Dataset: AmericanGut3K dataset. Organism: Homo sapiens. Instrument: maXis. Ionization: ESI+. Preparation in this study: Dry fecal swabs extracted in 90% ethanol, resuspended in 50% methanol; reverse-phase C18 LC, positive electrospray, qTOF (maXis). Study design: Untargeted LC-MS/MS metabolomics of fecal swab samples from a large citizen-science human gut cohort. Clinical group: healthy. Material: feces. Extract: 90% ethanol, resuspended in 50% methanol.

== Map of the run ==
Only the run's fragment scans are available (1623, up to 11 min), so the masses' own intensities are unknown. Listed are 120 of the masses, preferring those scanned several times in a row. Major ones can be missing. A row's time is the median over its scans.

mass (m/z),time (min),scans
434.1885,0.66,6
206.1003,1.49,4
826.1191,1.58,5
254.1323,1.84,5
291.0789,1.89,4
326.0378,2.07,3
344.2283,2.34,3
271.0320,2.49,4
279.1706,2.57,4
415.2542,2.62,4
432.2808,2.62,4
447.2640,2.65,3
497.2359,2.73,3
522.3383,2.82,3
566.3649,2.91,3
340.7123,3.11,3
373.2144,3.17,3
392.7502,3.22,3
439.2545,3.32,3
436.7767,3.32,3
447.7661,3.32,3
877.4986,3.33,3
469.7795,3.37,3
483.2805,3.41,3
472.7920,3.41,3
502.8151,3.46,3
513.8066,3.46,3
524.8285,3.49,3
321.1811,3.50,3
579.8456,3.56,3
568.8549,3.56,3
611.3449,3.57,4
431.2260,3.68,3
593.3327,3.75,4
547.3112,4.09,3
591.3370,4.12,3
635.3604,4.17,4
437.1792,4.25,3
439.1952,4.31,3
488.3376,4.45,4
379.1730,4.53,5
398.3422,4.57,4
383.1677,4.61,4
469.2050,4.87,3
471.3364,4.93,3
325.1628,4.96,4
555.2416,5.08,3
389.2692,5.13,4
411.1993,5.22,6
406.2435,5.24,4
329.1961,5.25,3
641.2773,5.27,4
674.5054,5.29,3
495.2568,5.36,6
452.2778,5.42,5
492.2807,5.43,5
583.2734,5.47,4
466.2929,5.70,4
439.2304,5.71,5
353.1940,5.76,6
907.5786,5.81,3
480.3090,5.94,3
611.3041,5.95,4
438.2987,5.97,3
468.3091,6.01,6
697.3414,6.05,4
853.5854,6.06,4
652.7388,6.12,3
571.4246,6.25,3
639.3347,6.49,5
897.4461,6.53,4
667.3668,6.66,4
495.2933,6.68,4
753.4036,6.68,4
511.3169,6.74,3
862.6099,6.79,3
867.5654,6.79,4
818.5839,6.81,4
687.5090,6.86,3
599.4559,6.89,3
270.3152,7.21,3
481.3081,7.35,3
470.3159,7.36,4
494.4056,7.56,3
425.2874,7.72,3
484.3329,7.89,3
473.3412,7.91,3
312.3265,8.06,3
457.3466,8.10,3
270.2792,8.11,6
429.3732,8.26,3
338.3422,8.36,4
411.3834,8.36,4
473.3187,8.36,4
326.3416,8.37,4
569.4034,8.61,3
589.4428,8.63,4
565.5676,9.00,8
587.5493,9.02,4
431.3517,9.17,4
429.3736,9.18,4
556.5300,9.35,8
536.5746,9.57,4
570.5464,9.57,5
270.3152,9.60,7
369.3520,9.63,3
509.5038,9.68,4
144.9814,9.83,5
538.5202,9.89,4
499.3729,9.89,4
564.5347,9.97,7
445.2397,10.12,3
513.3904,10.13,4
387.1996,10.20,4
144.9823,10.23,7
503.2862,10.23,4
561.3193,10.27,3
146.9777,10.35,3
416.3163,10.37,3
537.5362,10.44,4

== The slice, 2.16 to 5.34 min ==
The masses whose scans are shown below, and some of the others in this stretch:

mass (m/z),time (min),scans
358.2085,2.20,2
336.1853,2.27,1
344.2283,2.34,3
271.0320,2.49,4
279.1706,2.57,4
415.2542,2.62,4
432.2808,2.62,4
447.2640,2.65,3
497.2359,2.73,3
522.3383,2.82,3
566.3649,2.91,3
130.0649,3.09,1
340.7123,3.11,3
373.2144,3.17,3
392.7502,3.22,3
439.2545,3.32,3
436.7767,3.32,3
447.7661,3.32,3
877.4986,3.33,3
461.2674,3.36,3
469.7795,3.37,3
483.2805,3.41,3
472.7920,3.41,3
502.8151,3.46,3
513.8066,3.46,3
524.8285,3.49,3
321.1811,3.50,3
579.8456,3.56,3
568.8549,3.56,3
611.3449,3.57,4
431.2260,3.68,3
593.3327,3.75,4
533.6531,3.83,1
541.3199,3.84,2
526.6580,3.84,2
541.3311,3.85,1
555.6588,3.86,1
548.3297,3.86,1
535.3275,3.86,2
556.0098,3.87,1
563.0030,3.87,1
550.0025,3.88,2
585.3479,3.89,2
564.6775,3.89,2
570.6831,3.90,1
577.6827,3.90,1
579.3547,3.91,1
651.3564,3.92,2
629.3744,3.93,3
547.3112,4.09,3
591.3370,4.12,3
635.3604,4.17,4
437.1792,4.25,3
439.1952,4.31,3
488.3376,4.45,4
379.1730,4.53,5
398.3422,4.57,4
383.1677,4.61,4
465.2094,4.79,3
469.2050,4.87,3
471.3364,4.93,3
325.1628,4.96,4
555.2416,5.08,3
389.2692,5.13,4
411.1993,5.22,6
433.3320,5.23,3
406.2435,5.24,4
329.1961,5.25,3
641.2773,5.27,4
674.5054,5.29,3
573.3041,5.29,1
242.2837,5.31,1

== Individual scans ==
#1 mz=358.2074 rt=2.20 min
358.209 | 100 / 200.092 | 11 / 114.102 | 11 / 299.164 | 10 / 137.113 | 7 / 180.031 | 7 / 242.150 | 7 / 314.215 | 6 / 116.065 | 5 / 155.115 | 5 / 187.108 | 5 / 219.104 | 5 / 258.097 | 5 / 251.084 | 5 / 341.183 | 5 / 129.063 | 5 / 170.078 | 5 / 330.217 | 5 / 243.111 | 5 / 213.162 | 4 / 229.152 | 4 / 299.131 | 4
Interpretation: Tentatively CC(C)CC(NC(=O)C1OC1C(=O)O)C(=O)NCCCCNC(=N)N or a related isomer (C15H27N5O5, [M+H]+).

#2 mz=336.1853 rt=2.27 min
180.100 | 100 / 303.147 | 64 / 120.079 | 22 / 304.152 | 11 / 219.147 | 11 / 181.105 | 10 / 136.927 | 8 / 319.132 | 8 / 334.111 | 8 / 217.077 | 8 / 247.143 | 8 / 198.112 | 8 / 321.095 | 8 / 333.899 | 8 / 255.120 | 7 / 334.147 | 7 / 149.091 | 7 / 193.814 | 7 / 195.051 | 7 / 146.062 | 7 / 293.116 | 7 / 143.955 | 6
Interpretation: By mass alone: 149.091 C5H13N2O3+.

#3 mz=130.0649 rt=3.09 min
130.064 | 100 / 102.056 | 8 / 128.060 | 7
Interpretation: Tentative composition C9H8N+. Possibly formed in the source.

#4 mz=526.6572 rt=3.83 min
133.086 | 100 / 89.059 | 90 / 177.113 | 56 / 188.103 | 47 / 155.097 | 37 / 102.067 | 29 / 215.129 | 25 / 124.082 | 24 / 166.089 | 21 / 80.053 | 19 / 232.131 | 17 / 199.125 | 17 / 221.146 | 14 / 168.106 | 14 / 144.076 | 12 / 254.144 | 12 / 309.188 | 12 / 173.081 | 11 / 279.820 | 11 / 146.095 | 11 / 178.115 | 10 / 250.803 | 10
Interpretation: By mass alone: 146.095 C10H12N+, 144.076 C5H10N3O2+, 89.059 C4H9O2+.

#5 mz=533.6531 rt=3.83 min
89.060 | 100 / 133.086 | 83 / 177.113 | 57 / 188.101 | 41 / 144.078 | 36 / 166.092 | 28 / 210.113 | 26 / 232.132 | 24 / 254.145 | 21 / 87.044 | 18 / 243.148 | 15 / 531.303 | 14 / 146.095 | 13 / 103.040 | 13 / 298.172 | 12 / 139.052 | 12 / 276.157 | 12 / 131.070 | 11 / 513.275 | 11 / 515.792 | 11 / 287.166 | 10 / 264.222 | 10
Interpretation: By mass alone: 133.086 C6H13O3+, 103.040 C4H7O3+, 89.060 C4H9O2+, 87.044 C4H7O2+.

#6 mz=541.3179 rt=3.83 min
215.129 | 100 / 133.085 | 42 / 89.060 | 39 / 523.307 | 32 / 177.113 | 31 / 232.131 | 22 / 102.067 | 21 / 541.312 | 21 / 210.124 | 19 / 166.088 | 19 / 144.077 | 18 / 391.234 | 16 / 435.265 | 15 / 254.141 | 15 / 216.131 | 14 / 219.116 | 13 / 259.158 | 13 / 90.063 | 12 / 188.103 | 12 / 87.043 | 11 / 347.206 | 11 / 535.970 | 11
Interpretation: Tentative composition C25H49O12+.
Assigned peaks:
- 523.307 C25H47O11+
- 391.234 C19H35O8+
- 347.206 C17H31O7+
- 219.116 C17H15+
- 215.129 C11H19O4+
- 210.124 C12H18O3+•
- 133.085 C6H13O3+
- 89.060 C4H9O2+
- 87.043 C4H7O2+
Ranked candidates for C25H48O12 [M+H]+:
- 17% O=C(O)CCCCCCCC(=O)OCCOCCOCCOCCOCCOCCOCCOCCO (in silico)
- 83% other

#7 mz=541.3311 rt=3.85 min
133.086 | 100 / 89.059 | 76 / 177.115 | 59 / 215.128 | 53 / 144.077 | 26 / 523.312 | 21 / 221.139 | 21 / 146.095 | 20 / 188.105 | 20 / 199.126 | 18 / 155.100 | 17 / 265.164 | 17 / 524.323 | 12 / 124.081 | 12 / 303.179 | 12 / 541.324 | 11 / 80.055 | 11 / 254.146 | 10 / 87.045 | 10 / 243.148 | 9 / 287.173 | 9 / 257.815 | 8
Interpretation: By mass alone: 133.086 C6H13O3+, 89.059 C4H9O2+, 87.045 C4H7O2+.

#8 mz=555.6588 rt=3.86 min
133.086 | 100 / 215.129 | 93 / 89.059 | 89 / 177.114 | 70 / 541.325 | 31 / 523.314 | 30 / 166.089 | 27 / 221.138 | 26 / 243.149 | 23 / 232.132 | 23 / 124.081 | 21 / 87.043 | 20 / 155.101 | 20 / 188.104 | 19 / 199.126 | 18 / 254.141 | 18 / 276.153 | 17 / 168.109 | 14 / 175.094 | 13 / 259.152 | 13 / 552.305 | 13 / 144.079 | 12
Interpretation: By mass alone: 133.086 C6H13O3+, 89.059 C4H9O2+, 87.043 C4H7O2+.

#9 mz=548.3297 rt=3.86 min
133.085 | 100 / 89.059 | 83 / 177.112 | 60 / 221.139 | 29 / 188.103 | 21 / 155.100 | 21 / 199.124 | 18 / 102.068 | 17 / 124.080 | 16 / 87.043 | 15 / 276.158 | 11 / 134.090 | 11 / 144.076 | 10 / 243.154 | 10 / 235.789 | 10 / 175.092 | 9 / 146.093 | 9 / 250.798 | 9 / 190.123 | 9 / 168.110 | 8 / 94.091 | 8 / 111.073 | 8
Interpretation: Tentative composition C23H50NO13+. This scan alone may not settle the call.
Assigned peaks:
- 276.158 C16H22NO3+
- 221.139 C13H19NO2+•
- 190.123 C12H16NO+
- 177.112 C8H17O4+
- 133.085 C6H13O3+
- 89.059 C4H9O2+
- 87.043 C4H7O2+

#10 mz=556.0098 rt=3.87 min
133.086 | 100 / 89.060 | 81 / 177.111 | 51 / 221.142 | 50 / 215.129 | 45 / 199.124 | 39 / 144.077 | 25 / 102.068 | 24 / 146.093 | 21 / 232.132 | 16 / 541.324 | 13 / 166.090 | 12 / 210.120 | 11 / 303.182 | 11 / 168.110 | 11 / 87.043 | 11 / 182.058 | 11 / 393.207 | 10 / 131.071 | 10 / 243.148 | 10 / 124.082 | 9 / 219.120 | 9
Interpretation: By mass alone: 133.086 C6H13O3+, 131.071 C6H11O3+, 89.060 C4H9O2+, 87.043 C4H7O2+.

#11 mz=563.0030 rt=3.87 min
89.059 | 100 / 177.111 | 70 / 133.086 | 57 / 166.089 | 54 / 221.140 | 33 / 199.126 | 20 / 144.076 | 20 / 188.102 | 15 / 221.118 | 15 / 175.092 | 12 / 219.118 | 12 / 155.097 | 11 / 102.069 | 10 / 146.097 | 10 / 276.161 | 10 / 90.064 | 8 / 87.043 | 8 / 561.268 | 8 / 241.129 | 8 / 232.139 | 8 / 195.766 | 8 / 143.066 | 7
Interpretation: By mass alone: 144.076 C5H10N3O2+, 89.059 C4H9O2+, 87.043 C4H7O2+.

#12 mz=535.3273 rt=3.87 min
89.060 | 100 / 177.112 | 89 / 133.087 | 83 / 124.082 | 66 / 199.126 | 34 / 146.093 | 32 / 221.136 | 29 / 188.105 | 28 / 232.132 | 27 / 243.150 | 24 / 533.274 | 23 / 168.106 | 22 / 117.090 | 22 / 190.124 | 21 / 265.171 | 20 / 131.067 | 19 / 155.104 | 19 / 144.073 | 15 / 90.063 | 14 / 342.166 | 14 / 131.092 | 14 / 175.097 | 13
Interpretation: Tentative composition C30H47O8+. This scan alone may not settle the call.

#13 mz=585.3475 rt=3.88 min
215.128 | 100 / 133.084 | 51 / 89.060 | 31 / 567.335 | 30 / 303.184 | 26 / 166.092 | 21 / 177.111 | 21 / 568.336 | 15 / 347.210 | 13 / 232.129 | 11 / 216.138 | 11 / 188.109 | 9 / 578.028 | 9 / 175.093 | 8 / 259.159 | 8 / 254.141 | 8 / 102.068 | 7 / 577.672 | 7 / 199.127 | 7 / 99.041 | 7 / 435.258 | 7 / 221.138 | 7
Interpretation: Likely formula C27H52O13 ([M+H]+, ion C27H53O13+). This scan alone may not settle the call.
Assigned peaks:
- 567.335 C27H51O12+
- 435.258 C21H39O9+
- 221.138 C10H21O5+
- 215.128 C11H19O4+
- 177.111 C8H17O4+
- 89.060 C4H9O2+
Ranked candidates for C27H52O13 [M+H]+:
- 35% C#CCOCCOCCOCCOCCOCCOCCOCCOCCOCCOCCOCCOCCO
- 65% other

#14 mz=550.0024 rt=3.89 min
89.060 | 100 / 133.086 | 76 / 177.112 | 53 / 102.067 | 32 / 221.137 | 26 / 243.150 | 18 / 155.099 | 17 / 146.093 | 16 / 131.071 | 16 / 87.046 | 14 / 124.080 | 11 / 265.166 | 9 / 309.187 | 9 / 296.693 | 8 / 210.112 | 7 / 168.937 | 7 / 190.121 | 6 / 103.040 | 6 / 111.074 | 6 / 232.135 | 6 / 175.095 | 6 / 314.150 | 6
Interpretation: By mass alone: 133.086 C6H13O3+, 89.060 C4H9O2+.

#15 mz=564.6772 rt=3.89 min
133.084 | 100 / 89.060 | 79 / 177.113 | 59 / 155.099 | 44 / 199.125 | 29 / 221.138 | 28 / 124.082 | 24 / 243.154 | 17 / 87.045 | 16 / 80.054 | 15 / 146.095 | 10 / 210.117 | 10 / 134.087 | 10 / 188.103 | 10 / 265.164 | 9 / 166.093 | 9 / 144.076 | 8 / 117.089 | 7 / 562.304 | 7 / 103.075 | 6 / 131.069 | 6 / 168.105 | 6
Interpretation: By mass alone: 144.076 C5H10N3O2+, 89.060 C4H9O2+.

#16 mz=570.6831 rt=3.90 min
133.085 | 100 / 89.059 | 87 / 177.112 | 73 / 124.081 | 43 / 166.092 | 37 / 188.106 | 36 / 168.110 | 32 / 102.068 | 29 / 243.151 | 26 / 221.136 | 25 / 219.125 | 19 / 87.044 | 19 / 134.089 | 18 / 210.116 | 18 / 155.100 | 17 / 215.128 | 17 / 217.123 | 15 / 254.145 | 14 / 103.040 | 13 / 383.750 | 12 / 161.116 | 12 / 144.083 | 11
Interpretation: By mass alone: 89.059 C4H9O2+, 87.044 C4H7O2+.

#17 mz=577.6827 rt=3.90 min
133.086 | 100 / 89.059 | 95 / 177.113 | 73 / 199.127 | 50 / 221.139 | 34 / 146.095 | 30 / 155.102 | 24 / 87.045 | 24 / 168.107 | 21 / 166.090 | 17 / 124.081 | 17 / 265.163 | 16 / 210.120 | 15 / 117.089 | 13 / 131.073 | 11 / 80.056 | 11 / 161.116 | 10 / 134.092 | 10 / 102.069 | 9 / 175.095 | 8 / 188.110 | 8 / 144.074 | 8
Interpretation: By mass alone: 133.086 C6H13O3+, 89.059 C4H9O2+.

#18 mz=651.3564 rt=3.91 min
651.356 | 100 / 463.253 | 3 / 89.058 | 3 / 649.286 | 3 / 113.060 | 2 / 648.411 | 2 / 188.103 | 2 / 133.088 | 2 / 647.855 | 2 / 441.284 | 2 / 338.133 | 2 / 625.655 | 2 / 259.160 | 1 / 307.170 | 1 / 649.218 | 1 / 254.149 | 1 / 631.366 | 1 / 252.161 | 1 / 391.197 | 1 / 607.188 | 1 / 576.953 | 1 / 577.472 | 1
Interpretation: Composition C29H56NaO14+; not identified further. This ion alone may not settle the call.

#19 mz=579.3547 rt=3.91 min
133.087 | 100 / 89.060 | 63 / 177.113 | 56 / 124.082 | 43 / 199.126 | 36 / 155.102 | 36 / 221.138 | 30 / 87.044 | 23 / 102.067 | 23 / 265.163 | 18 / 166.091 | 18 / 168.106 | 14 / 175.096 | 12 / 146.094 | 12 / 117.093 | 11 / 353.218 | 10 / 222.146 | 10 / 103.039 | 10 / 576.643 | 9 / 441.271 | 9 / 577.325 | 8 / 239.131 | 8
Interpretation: Tentative composition C32H51O9+. This scan alone may not settle the call.
Assigned peaks:
- 353.218 C16H33O8+
- 265.163 C12H25O6+
- 175.096 C8H15O4+
- 103.039 C4H7O3+
- 87.044 C4H7O2+

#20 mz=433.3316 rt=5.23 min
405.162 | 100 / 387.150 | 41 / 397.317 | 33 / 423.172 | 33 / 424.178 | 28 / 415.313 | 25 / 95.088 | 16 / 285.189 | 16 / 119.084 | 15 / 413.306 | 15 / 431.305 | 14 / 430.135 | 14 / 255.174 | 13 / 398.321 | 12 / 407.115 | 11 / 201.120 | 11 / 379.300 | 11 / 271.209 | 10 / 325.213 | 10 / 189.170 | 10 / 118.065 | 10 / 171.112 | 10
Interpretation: Precursor loses 3 H2O to 379.300. By mass alone: 118.065 C8H8N+.

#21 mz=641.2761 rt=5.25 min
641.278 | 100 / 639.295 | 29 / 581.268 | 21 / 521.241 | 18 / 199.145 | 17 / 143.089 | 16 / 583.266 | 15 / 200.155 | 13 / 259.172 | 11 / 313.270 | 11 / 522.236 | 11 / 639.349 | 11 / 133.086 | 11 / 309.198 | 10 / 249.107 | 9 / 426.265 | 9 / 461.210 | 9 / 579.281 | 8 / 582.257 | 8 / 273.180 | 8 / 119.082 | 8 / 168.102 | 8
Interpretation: Precursor loses C6H12O6 to 461.210. By mass alone: 133.086 C6H13O3+.

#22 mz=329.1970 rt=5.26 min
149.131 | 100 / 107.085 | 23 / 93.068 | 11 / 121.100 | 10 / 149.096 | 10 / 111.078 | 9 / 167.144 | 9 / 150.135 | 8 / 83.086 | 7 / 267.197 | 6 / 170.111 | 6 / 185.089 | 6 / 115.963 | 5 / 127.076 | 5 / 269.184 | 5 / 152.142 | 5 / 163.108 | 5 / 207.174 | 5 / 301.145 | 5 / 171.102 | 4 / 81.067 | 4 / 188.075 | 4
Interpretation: Composition C17H29O6+; not identified further. This scan alone may not settle the call.

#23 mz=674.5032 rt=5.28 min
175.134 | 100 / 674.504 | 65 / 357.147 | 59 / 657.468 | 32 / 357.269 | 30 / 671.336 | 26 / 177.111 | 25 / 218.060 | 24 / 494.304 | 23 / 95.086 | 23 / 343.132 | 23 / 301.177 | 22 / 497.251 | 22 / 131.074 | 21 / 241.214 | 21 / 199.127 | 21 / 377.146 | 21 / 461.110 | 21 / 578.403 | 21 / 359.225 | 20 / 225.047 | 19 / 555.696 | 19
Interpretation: Composition C33H72NO12+; not identified further. This scan alone may not settle the call.

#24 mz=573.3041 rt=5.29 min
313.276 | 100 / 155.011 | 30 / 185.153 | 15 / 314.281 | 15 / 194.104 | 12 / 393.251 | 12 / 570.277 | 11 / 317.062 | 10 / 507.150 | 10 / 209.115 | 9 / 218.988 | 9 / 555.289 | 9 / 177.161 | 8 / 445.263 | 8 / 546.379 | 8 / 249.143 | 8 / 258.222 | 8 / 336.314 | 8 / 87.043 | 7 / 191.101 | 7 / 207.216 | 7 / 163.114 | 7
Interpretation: Tentative composition C25H50O12P+. This scan alone may not settle the call.

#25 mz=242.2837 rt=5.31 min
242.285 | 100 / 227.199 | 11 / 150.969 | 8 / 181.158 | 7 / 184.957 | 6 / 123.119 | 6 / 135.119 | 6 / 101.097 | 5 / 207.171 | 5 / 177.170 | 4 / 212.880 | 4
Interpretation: Tentative composition C16H36N+.

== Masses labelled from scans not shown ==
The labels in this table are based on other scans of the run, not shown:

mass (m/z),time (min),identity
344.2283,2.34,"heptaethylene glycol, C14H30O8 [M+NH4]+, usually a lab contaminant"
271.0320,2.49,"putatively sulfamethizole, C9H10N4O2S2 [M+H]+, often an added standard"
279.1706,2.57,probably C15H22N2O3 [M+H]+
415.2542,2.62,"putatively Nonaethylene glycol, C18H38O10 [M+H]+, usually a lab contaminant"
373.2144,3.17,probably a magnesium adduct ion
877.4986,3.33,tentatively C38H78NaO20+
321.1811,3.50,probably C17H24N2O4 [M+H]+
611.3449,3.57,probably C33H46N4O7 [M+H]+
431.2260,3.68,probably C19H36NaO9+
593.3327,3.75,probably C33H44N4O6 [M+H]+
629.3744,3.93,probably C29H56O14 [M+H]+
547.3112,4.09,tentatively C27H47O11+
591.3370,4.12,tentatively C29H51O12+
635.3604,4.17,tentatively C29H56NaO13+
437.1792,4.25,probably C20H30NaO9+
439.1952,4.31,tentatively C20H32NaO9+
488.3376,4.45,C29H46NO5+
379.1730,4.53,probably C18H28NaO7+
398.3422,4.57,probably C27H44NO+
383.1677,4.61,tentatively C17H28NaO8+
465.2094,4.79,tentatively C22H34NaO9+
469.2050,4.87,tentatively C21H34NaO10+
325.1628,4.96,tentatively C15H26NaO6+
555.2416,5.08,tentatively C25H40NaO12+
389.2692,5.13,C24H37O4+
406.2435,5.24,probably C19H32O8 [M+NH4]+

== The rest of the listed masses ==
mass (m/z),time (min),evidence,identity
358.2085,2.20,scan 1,"tentatively CC(C)CC(NC(=O)C1OC1C(=O)O)C(=O)NCCCCNC(=N)N or an isomer, C15H27N5O5 [M+H]+, usually a lab contaminant"
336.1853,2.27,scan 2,not assigned
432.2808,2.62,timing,"probably [M+NH4]+ of the molecule that gives 415.2542 (putatively Nonaethylene glycol), usually a lab contaminant"
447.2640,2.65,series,"likely an ethoxylated polymer, in a series 44.026 Da apart in neutral mass"
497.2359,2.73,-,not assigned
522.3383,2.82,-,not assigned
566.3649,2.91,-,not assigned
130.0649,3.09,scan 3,tentatively C9H8N+
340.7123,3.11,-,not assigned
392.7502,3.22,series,"likely an ethoxylated polymer, in a series 44.026 Da apart in neutral mass"
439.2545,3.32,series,"likely an ethoxylated polymer, in a series 44.026 Da apart in neutral mass"
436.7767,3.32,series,"likely an ethoxylated polymer, in a series 44.026 Da apart in neutral mass"
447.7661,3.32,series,"likely an ethoxylated polymer, in a series 44.026 Da apart in neutral mass"
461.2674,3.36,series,"likely an ethoxylated polymer, in a series 44.026 Da apart in neutral mass"
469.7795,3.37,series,"likely an ethoxylated polymer, in a series 44.026 Da apart in neutral mass"
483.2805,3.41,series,"likely an ethoxylated polymer, in a series 44.026 Da apart in neutral mass"
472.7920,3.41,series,"likely an ethoxylated polymer, in a series 44.026 Da apart in neutral mass"
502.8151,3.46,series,"likely an ethoxylated polymer, in a series 44.026 Da apart in neutral mass"
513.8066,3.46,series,"likely an ethoxylated polymer, in a series 44.026 Da apart in neutral mass"
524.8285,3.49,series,"likely an ethoxylated polymer, in a series 44.026 Da apart in neutral mass"
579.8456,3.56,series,"likely an ethoxylated polymer, in a series 44.026 Da apart in neutral mass"
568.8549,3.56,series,"likely an ethoxylated polymer, in a series 44.026 Da apart in neutral mass"
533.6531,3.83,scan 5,not assigned
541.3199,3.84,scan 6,tentatively C25H49O12+
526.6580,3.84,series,"likely an ethoxylated polymer, in a series 44.026 Da apart in neutral mass"
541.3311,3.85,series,"likely an ethoxylated polymer, in a series 44.026 Da apart in neutral mass"
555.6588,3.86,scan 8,not assigned
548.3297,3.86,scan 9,tentatively C23H50NO13+
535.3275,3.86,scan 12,"tentatively C30H47O8+, in a PEG-type series, so probably a contaminant"
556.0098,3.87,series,"likely an ethoxylated polymer, in a series 44.026 Da apart in neutral mass"
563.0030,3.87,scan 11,not assigned
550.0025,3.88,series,"likely an ethoxylated polymer, in a series 44.026 Da apart in neutral mass"
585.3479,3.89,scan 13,probably C27H52O13 [M+H]+
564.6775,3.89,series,"likely an ethoxylated polymer, in a series 44.026 Da apart in neutral mass"
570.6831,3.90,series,"likely an ethoxylated polymer, in a series 44.026 Da apart in neutral mass"
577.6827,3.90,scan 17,not assigned
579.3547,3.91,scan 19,"tentatively C32H51O9+, in a PEG-type series, so probably a contaminant"
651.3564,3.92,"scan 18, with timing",probably [M+Na]+ of the molecule that gives 629.3744 (C29H56O14)
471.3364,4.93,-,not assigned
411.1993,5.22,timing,probably [M+Na]+ of the molecule that gives 406.2435 (C19H32O8)
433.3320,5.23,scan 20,not assigned
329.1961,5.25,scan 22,probably C17H29O6+
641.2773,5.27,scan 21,not assigned
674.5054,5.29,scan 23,probably C33H72NO12+
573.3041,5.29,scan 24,tentatively C25H50O12P+
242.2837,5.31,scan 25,tentatively C16H36N+

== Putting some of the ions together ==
- At 2.62 min, 2 masses probably come from one molecule, putatively Nonaethylene glycol (C18H38O10), usually a lab contaminant: 415.2542 [M+H]+ and 432.2808 [M+NH4]+.
- At 3.93 min, 2 masses probably come from one molecule, C29H56O14: 629.3744 [M+H]+ and 651.3564 [M+Na]+.
- At 5.24 min, 2 masses probably come from one molecule, C19H32O8: 406.2435 [M+NH4]+ and 411.1993 [M+Na]+.